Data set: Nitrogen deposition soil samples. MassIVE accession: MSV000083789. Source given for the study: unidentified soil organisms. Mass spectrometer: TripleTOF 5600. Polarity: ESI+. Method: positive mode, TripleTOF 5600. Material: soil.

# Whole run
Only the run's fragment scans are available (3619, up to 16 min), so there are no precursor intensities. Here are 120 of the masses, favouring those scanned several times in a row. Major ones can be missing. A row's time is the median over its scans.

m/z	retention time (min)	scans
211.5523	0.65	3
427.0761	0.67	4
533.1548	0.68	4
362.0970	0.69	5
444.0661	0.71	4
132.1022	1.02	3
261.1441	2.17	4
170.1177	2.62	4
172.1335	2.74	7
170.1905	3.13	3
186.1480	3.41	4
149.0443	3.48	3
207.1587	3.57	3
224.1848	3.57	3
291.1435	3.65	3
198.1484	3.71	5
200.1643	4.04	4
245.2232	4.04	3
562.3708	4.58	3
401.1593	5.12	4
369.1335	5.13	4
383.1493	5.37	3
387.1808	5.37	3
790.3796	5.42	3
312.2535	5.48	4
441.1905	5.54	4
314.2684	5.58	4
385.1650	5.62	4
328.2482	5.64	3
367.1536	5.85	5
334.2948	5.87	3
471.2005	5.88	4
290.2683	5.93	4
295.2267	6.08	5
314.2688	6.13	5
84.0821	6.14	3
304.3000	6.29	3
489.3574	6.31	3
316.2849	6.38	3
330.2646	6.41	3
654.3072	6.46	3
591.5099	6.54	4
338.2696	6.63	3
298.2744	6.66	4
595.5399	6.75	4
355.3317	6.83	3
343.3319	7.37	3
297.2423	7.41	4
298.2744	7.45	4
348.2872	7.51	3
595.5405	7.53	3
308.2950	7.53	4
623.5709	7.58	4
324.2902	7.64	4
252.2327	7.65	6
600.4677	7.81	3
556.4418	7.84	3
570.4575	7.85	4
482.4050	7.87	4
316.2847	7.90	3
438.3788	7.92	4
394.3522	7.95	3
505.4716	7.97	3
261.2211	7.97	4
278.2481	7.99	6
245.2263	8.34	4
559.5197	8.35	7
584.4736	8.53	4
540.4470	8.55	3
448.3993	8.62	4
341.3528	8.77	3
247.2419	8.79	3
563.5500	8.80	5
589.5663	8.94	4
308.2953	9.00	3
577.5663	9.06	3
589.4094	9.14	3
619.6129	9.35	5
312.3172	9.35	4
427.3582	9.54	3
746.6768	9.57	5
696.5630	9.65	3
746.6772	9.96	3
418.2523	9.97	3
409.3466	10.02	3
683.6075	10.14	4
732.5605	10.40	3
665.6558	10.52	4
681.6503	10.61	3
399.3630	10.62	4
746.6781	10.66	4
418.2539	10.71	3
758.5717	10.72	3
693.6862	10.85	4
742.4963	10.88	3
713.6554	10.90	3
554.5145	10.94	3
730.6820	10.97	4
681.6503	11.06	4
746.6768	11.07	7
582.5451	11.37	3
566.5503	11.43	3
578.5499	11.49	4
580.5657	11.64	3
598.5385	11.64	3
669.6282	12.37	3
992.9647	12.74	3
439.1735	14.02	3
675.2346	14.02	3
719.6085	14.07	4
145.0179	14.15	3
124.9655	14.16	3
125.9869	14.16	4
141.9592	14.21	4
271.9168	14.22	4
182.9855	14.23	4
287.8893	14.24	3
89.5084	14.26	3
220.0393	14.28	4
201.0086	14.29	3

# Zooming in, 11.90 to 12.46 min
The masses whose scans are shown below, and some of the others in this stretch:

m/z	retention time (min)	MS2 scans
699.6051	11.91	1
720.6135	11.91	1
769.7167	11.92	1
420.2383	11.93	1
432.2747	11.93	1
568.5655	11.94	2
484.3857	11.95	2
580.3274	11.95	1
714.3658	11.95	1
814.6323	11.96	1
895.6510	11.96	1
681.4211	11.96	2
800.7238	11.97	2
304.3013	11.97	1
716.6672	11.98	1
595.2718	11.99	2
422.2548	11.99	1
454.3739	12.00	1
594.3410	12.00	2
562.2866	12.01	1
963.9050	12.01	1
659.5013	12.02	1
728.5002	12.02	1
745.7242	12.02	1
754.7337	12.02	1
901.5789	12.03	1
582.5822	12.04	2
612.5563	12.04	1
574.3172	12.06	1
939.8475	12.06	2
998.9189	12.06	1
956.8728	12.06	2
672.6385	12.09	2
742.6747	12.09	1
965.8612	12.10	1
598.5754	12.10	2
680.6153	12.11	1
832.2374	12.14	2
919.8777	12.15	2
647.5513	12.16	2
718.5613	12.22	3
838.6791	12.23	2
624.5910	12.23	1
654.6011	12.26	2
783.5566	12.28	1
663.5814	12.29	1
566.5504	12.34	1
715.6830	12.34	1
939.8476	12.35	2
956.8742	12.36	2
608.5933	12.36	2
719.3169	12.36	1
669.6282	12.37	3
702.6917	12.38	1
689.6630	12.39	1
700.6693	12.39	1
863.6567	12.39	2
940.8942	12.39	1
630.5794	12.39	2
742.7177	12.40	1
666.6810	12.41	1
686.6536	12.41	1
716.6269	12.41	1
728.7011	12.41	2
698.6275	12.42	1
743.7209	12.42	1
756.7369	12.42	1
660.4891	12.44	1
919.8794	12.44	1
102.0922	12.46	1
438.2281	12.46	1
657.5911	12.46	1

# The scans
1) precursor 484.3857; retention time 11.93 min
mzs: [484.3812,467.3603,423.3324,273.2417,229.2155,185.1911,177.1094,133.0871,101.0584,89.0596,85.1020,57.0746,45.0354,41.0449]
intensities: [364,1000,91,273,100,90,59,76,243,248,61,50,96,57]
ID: Ion C24H54NO8+, likely [M+NH4]+ of C24H50O8; structure open.
Structure candidates for C24H50O8 [M+NH4]+, most likely first:
  CCCCCCCCCCOCCOCCOCCOCCOCCOCCOCCO 0.18
  other 0.82
Peak assignments:
  m/z 85.1020 C6H13+
  m/z 89.0596 C4H9O2+
  m/z 133.0871 C6H13O3+
  m/z 185.1911 C12H25O+
  m/z 229.2155 C14H29O2+
  m/z 423.3324 C22H47O7+ (loss of C2H7NO)
  m/z 467.3603 C24H51O8+ (loss of NH3)
  m/z 484.3812 C24H54NO8+ precursor

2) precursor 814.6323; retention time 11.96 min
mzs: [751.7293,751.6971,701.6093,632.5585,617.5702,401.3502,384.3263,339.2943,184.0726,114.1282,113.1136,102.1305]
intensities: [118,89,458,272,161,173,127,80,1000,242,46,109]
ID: [M+H]+ of PC 38:2, C46H88NO8P (rule-based lipid annotation).
Peak assignments:
  m/z 114.1282 C7H16N+
  m/z 184.0726 C5H15NO4P+
  m/z 384.3263 C26H42NO+
  m/z 701.6093 C45H81O5+

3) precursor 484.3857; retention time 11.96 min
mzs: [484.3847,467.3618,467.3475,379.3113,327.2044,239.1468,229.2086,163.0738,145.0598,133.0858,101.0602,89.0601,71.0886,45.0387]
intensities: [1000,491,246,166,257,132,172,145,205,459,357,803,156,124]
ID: Ion formula C24H54NO8+; adduct and structure open. A better scan would help confirm this.

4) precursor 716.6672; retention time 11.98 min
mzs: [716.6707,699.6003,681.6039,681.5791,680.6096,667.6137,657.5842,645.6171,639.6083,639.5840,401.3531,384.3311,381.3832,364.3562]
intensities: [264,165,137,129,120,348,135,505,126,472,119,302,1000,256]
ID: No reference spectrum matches. Formula candidates: C45H86N3O3+, score 0.35.

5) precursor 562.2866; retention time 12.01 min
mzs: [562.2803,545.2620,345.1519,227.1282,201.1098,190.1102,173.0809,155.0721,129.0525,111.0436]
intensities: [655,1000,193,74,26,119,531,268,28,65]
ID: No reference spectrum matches. Formula candidates: C30H39F3N3O4+, score 0.15. Precursor loses NH3 to 545.2620.

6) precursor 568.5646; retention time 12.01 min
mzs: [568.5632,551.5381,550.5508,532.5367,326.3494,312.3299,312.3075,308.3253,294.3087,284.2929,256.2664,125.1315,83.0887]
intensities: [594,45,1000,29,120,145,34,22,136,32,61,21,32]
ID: Best ion formula, uncertain: C36H74NO3+. A better scan would help confirm this.

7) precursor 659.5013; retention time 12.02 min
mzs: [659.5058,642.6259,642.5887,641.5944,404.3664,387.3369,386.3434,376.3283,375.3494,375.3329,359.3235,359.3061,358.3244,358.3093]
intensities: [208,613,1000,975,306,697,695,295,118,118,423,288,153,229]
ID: Best ion formula, uncertain: C39H72KO5+. This ion alone may not settle the call.

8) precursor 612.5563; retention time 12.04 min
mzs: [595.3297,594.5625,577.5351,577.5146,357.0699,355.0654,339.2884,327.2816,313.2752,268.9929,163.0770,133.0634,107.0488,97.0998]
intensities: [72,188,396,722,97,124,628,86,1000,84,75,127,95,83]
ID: diacylglycerol; DG 16:0_18:1; C37H70O5; [M+NH4]+.
Peak assignments:
  m/z 107.0488 C7H7O+
  m/z 313.2752 C19H37O3+
  m/z 339.2884 C21H39O3+

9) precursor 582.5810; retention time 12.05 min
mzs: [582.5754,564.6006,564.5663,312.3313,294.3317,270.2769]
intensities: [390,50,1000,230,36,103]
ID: Best ion formula, uncertain: C37H76NO3+. A better scan would help confirm this.

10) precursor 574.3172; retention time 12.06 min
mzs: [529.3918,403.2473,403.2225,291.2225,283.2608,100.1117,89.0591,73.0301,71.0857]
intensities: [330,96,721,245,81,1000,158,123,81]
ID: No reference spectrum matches. No formula scored well. By mass alone: 100.1117 C6H14N+, 89.0591 C4H9O2+, 71.0857 C5H11+. Commonly read as 89.0591 (polyethylene glycol unit), though other structures fit.

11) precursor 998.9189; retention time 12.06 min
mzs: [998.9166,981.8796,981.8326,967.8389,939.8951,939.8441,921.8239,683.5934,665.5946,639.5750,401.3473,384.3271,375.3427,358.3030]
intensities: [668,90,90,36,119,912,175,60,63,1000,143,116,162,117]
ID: Best ion formula, uncertain: C64H120NO6+.
Peak assignments:
  m/z 384.3271 C26H42NO+
  m/z 639.5750 C43H75O3+
  m/z 921.8239 C61H109O5+
  m/z 939.8441 C61H111O6+ (loss of C3H9N)
  m/z 939.8951 C62H117NO4+•
  m/z 981.8796 C64H117O6+ (loss of NH3)
  m/z 998.9166 C64H120NO6+ precursor

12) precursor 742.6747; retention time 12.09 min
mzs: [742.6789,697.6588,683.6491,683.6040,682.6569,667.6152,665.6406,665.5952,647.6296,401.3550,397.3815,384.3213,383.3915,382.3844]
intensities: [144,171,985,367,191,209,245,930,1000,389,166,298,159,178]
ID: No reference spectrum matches. No formula scored well. Precursor loses C3H9N to 683.6040, C2H4O2 to 682.6569.

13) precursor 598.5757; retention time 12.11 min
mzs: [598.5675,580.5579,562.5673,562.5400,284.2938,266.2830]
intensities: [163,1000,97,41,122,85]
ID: Ion formula C37H76NO4+; adduct and structure open. A better scan would help confirm this.

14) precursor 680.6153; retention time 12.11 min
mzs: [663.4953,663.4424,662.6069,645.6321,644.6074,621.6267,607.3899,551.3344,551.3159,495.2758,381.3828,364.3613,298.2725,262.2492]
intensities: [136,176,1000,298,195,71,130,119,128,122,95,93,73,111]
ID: Best ion formula, uncertain: C42H82NO5+. A better scan would help confirm this.

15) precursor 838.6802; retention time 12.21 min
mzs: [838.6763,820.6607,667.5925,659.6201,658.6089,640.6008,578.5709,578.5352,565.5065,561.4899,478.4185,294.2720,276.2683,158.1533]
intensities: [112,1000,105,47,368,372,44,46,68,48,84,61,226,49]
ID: Ion formula C49H92NO9+; adduct and structure open.
Peak assignments:
  m/z 158.1533 C9H20NO+
  m/z 276.2683 C19H34N+
  m/z 561.4899 C36H65O4+
  m/z 659.6201 C40H83O6+
  m/z 667.5925 C41H79O6+
  m/z 838.6763 C49H92NO9+ precursor

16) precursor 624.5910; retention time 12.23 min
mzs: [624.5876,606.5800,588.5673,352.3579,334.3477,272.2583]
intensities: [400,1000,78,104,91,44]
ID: Tentatively the lipid Cer 39:1;O3 (C39H77NO4, [M+H]+).
Peak assignments:
  m/z 272.2583 C16H34NO2+
  m/z 334.3477 C23H44N+
  m/z 352.3579 C23H46NO+
  m/z 606.5800 C39H76NO3+ (loss of H2O)
  m/z 624.5876 C39H78NO4+ precursor

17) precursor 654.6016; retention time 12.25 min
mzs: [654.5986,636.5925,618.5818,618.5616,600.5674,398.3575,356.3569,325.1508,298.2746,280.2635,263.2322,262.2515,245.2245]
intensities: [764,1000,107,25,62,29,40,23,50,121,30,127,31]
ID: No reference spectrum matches. Formula candidates: C40H80NO5+, score 0.93. The first would be C40H79NO5 as [M+H]+. Assuming C40H80NO5+: assigned product ions: 636.5925 C40H78NO4+, 618.5818 C40H76NO3+, 298.2746 C18H36NO2+, 280.2635 C18H34NO+. Precursor loses H2O to 636.5925, 2 H2O to 618.5818.

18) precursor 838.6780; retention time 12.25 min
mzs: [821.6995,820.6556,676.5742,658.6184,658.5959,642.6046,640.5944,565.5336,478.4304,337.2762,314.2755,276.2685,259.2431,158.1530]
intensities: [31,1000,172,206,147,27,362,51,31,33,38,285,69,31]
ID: Ion formula C49H92NO9+; adduct and structure open. A better scan would help confirm this.
Peak assignments:
  m/z 259.2431 C19H31+
  m/z 276.2685 C19H34N+
  m/z 640.5944 C47H76+•
  m/z 658.6184 C43H80NO3+
  m/z 676.5742 C38H78NO8+

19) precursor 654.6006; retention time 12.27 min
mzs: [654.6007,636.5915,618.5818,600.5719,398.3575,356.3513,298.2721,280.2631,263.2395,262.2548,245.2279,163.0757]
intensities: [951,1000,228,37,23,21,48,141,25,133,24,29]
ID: Ion C40H80NO5+, likely [M+H]+ of C40H79NO5; structure open.
Peak assignments:
  m/z 262.2548 C18H32N+
  m/z 280.2631 C18H34NO+
  m/z 618.5818 C40H76NO3+ (loss of 2 H2O)
  m/z 636.5915 C40H78NO4+ (loss of H2O)
  m/z 654.6007 C40H80NO5+ precursor

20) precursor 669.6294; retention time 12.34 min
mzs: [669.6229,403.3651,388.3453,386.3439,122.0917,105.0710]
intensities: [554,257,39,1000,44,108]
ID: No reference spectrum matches. Formula candidates: C44H81N2O2+, score 0.67. Assuming C44H81N2O2+: fragment formulas: 386.3439 C26H44NO+, 105.0710 C8H9+.

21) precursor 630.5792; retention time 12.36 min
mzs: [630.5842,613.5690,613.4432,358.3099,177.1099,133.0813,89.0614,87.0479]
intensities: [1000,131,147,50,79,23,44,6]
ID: Ion formula C39H77NNaO3+; adduct and structure open. This ion alone may not settle the call.

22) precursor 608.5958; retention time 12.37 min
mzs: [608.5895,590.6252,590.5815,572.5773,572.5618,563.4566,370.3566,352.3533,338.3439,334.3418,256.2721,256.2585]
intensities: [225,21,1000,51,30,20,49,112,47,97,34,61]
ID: Best ion formula, uncertain: C39H78NO3+. A better scan would help confirm this.

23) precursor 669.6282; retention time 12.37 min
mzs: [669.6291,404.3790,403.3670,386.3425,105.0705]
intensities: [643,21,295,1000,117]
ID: [M+H]+ of C44H80N2O2; a weak lead is CCCCCCCCCCCCCCCCCC(=O)NCc1cccc(CNC(=O)CCCCCCCCCCCCCCCCC)c1 or something close to it.
Peak assignments:
  m/z 105.0705 C8H9+
  m/z 386.3425 C26H44NO+
  m/z 403.3670 C26H47N2O+
  m/z 669.6291 C44H81N2O2+ precursor

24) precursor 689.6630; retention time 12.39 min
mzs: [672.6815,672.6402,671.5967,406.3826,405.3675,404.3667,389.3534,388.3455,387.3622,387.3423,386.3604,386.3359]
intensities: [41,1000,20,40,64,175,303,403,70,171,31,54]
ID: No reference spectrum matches. Formula candidates: C43H85N4O2+, score 0.55. Assuming C43H85N4O2+: fragment formulas: 672.6402 C43H82N3O2+, 404.3667 C25H46N3O+, 389.3534 C25H45N2O+, 387.3622 C27H47O+. Precursor loses NH3 to 672.6402.

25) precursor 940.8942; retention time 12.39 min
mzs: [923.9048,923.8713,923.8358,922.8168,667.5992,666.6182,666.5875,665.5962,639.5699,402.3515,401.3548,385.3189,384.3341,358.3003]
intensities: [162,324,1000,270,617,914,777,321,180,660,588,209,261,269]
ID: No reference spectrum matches. No formula scored well. Precursor loses NH3 to 923.8713.

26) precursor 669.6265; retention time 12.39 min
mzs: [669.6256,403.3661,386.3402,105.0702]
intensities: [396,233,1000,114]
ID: [M+H]+ of C44H80N2O2; a weak lead is CCCCCCCCCCCCCCCCCC(=O)NCc1cccc(CNC(=O)CCCCCCCCCCCCCCCCC)c1 or something close to it.
Peak assignments:
  m/z 105.0702 C8H9+
  m/z 386.3402 C26H44NO+
  m/z 669.6256 C44H81N2O2+ precursor

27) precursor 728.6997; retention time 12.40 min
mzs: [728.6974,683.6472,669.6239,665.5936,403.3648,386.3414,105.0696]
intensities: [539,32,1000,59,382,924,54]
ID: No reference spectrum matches. No formula scored well. Precursor loses C3H9N to 669.6239. By mass alone: 105.0696 C8H9+.

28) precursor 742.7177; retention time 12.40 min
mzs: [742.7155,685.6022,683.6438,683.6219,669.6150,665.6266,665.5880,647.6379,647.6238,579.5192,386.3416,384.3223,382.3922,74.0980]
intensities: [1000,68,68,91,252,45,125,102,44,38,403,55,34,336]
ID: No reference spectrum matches. No formula scored well. Precursor loses C3H9N to 683.6438.

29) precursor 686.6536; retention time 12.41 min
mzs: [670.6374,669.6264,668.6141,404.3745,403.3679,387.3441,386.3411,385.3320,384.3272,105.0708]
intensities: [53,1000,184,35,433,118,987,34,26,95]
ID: Comes out with scan 23, and the two masses fit one molecule, C44H80N2O2, as [M+H]+ there and [M+NH4]+ here. That would make the ion C44H84N3O2+.
Structure candidates for C44H80N2O2 [M+NH4]+, most likely first:
  CCCCCCCCCCCCCCCCCC(=O)NCc1cccc(CNC(=O)CCCCCCCCCCCCCCCCC)c1 0.48
  CCCCCCCCCCCCCCCCCC(=O)NCc1ccc(CNC(=O)CCCCCCCCCCCCCCCCC)cc1 0.03
  other 0.49
Peak assignments:
  m/z 105.0708 C8H9+
  m/z 386.3411 C26H44NO+
  m/z 403.3679 C26H47N2O+
  m/z 669.6264 C44H81N2O2+ (loss of NH3)

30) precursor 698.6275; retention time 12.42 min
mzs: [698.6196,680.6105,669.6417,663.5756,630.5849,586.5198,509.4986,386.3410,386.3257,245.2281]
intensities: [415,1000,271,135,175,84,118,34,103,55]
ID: Best ion formula, uncertain: C42H84NO6+. A better scan would help confirm this.

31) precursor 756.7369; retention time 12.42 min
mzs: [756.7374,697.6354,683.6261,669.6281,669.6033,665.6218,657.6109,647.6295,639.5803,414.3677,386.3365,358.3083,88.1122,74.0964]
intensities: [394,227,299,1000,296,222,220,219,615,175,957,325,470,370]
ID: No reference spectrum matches. No formula scored well. By mass alone: 88.1122 C5H14N+, 74.0964 C4H12N+.

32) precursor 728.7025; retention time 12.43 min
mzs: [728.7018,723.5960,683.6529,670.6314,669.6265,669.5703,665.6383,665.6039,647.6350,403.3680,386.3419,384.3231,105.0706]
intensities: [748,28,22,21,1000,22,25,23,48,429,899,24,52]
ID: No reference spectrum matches. Formula candidates: C47H90N3O2+, score 0.47. Precursor loses C3H9N to 669.6265. By mass alone: 105.0706 C8H9+.

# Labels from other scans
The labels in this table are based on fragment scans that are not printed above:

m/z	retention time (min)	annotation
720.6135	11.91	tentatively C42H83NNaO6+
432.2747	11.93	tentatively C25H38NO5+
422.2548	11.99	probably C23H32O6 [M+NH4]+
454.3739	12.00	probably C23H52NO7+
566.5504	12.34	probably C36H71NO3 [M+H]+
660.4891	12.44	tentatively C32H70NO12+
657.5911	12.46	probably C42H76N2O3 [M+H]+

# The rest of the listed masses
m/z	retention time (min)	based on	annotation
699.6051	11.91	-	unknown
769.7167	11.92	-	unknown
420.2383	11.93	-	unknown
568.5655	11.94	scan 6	tentatively C36H74NO3+
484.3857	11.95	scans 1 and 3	probably C24H50O8 [M+NH4]+
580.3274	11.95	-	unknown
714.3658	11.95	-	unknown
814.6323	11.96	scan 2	PC 38:2, C46H88NO8P [M+H]+
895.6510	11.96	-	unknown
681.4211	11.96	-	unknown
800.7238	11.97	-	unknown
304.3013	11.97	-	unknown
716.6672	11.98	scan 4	unknown
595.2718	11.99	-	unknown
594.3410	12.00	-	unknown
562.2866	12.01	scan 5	unknown
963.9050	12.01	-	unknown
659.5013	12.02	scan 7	tentatively C39H72KO5+
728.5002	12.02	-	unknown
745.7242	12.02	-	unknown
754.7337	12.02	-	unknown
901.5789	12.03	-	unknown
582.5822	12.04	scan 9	tentatively C37H76NO3+
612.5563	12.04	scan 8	DG 16:0_18:1, C37H70O5 [M+NH4]+
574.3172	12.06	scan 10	unknown
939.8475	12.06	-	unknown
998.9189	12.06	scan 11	tentatively C64H120NO6+
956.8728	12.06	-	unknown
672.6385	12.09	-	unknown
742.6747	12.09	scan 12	unknown
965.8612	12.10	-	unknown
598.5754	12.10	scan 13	probably C37H76NO4+
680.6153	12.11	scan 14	tentatively C42H82NO5+
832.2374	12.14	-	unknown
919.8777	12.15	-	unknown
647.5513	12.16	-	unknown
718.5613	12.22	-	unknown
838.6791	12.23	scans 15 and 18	C49H92NO9+
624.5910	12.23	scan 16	tentatively Cer 39:1;O3, C39H77NO4 [M+H]+
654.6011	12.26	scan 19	probably C40H79NO5 [M+H]+
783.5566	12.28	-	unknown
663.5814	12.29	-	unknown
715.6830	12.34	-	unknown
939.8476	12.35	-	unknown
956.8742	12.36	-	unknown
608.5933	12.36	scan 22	tentatively C39H78NO3+
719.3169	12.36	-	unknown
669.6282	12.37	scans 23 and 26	tentatively CCCCCCCCCCCCCCCCCC(=O)NCc1cccc(CNC(=O)CCCCCCCCCCCCCCCCC)c1 or an isomer, C44H80N2O2 [M+H]+, usually a lab contaminant
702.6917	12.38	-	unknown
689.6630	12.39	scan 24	unknown
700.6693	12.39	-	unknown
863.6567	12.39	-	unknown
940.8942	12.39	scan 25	unknown
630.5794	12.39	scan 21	probably C39H77NNaO3+
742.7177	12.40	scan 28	unknown
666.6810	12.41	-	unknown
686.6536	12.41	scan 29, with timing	probably [M+NH4]+ of the molecule that gives 669.6282 (C44H80N2O2), usually a lab contaminant
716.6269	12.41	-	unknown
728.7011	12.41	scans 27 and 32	unknown
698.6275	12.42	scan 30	tentatively C42H84NO6+
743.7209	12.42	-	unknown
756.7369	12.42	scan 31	unknown
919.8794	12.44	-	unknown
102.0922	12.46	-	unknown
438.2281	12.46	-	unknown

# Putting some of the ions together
- At 12.37 min, 2 masses probably come from one molecule, tentatively CCCCCCCCCCCCCCCCCC(=O)NCc1cccc(CNC(=O)CCCCCCCCCCCCCCCCC)c1 or an isomer (C44H80N2O2), usually a lab contaminant: 669.6282 [M+H]+ and 686.6536 [M+NH4]+.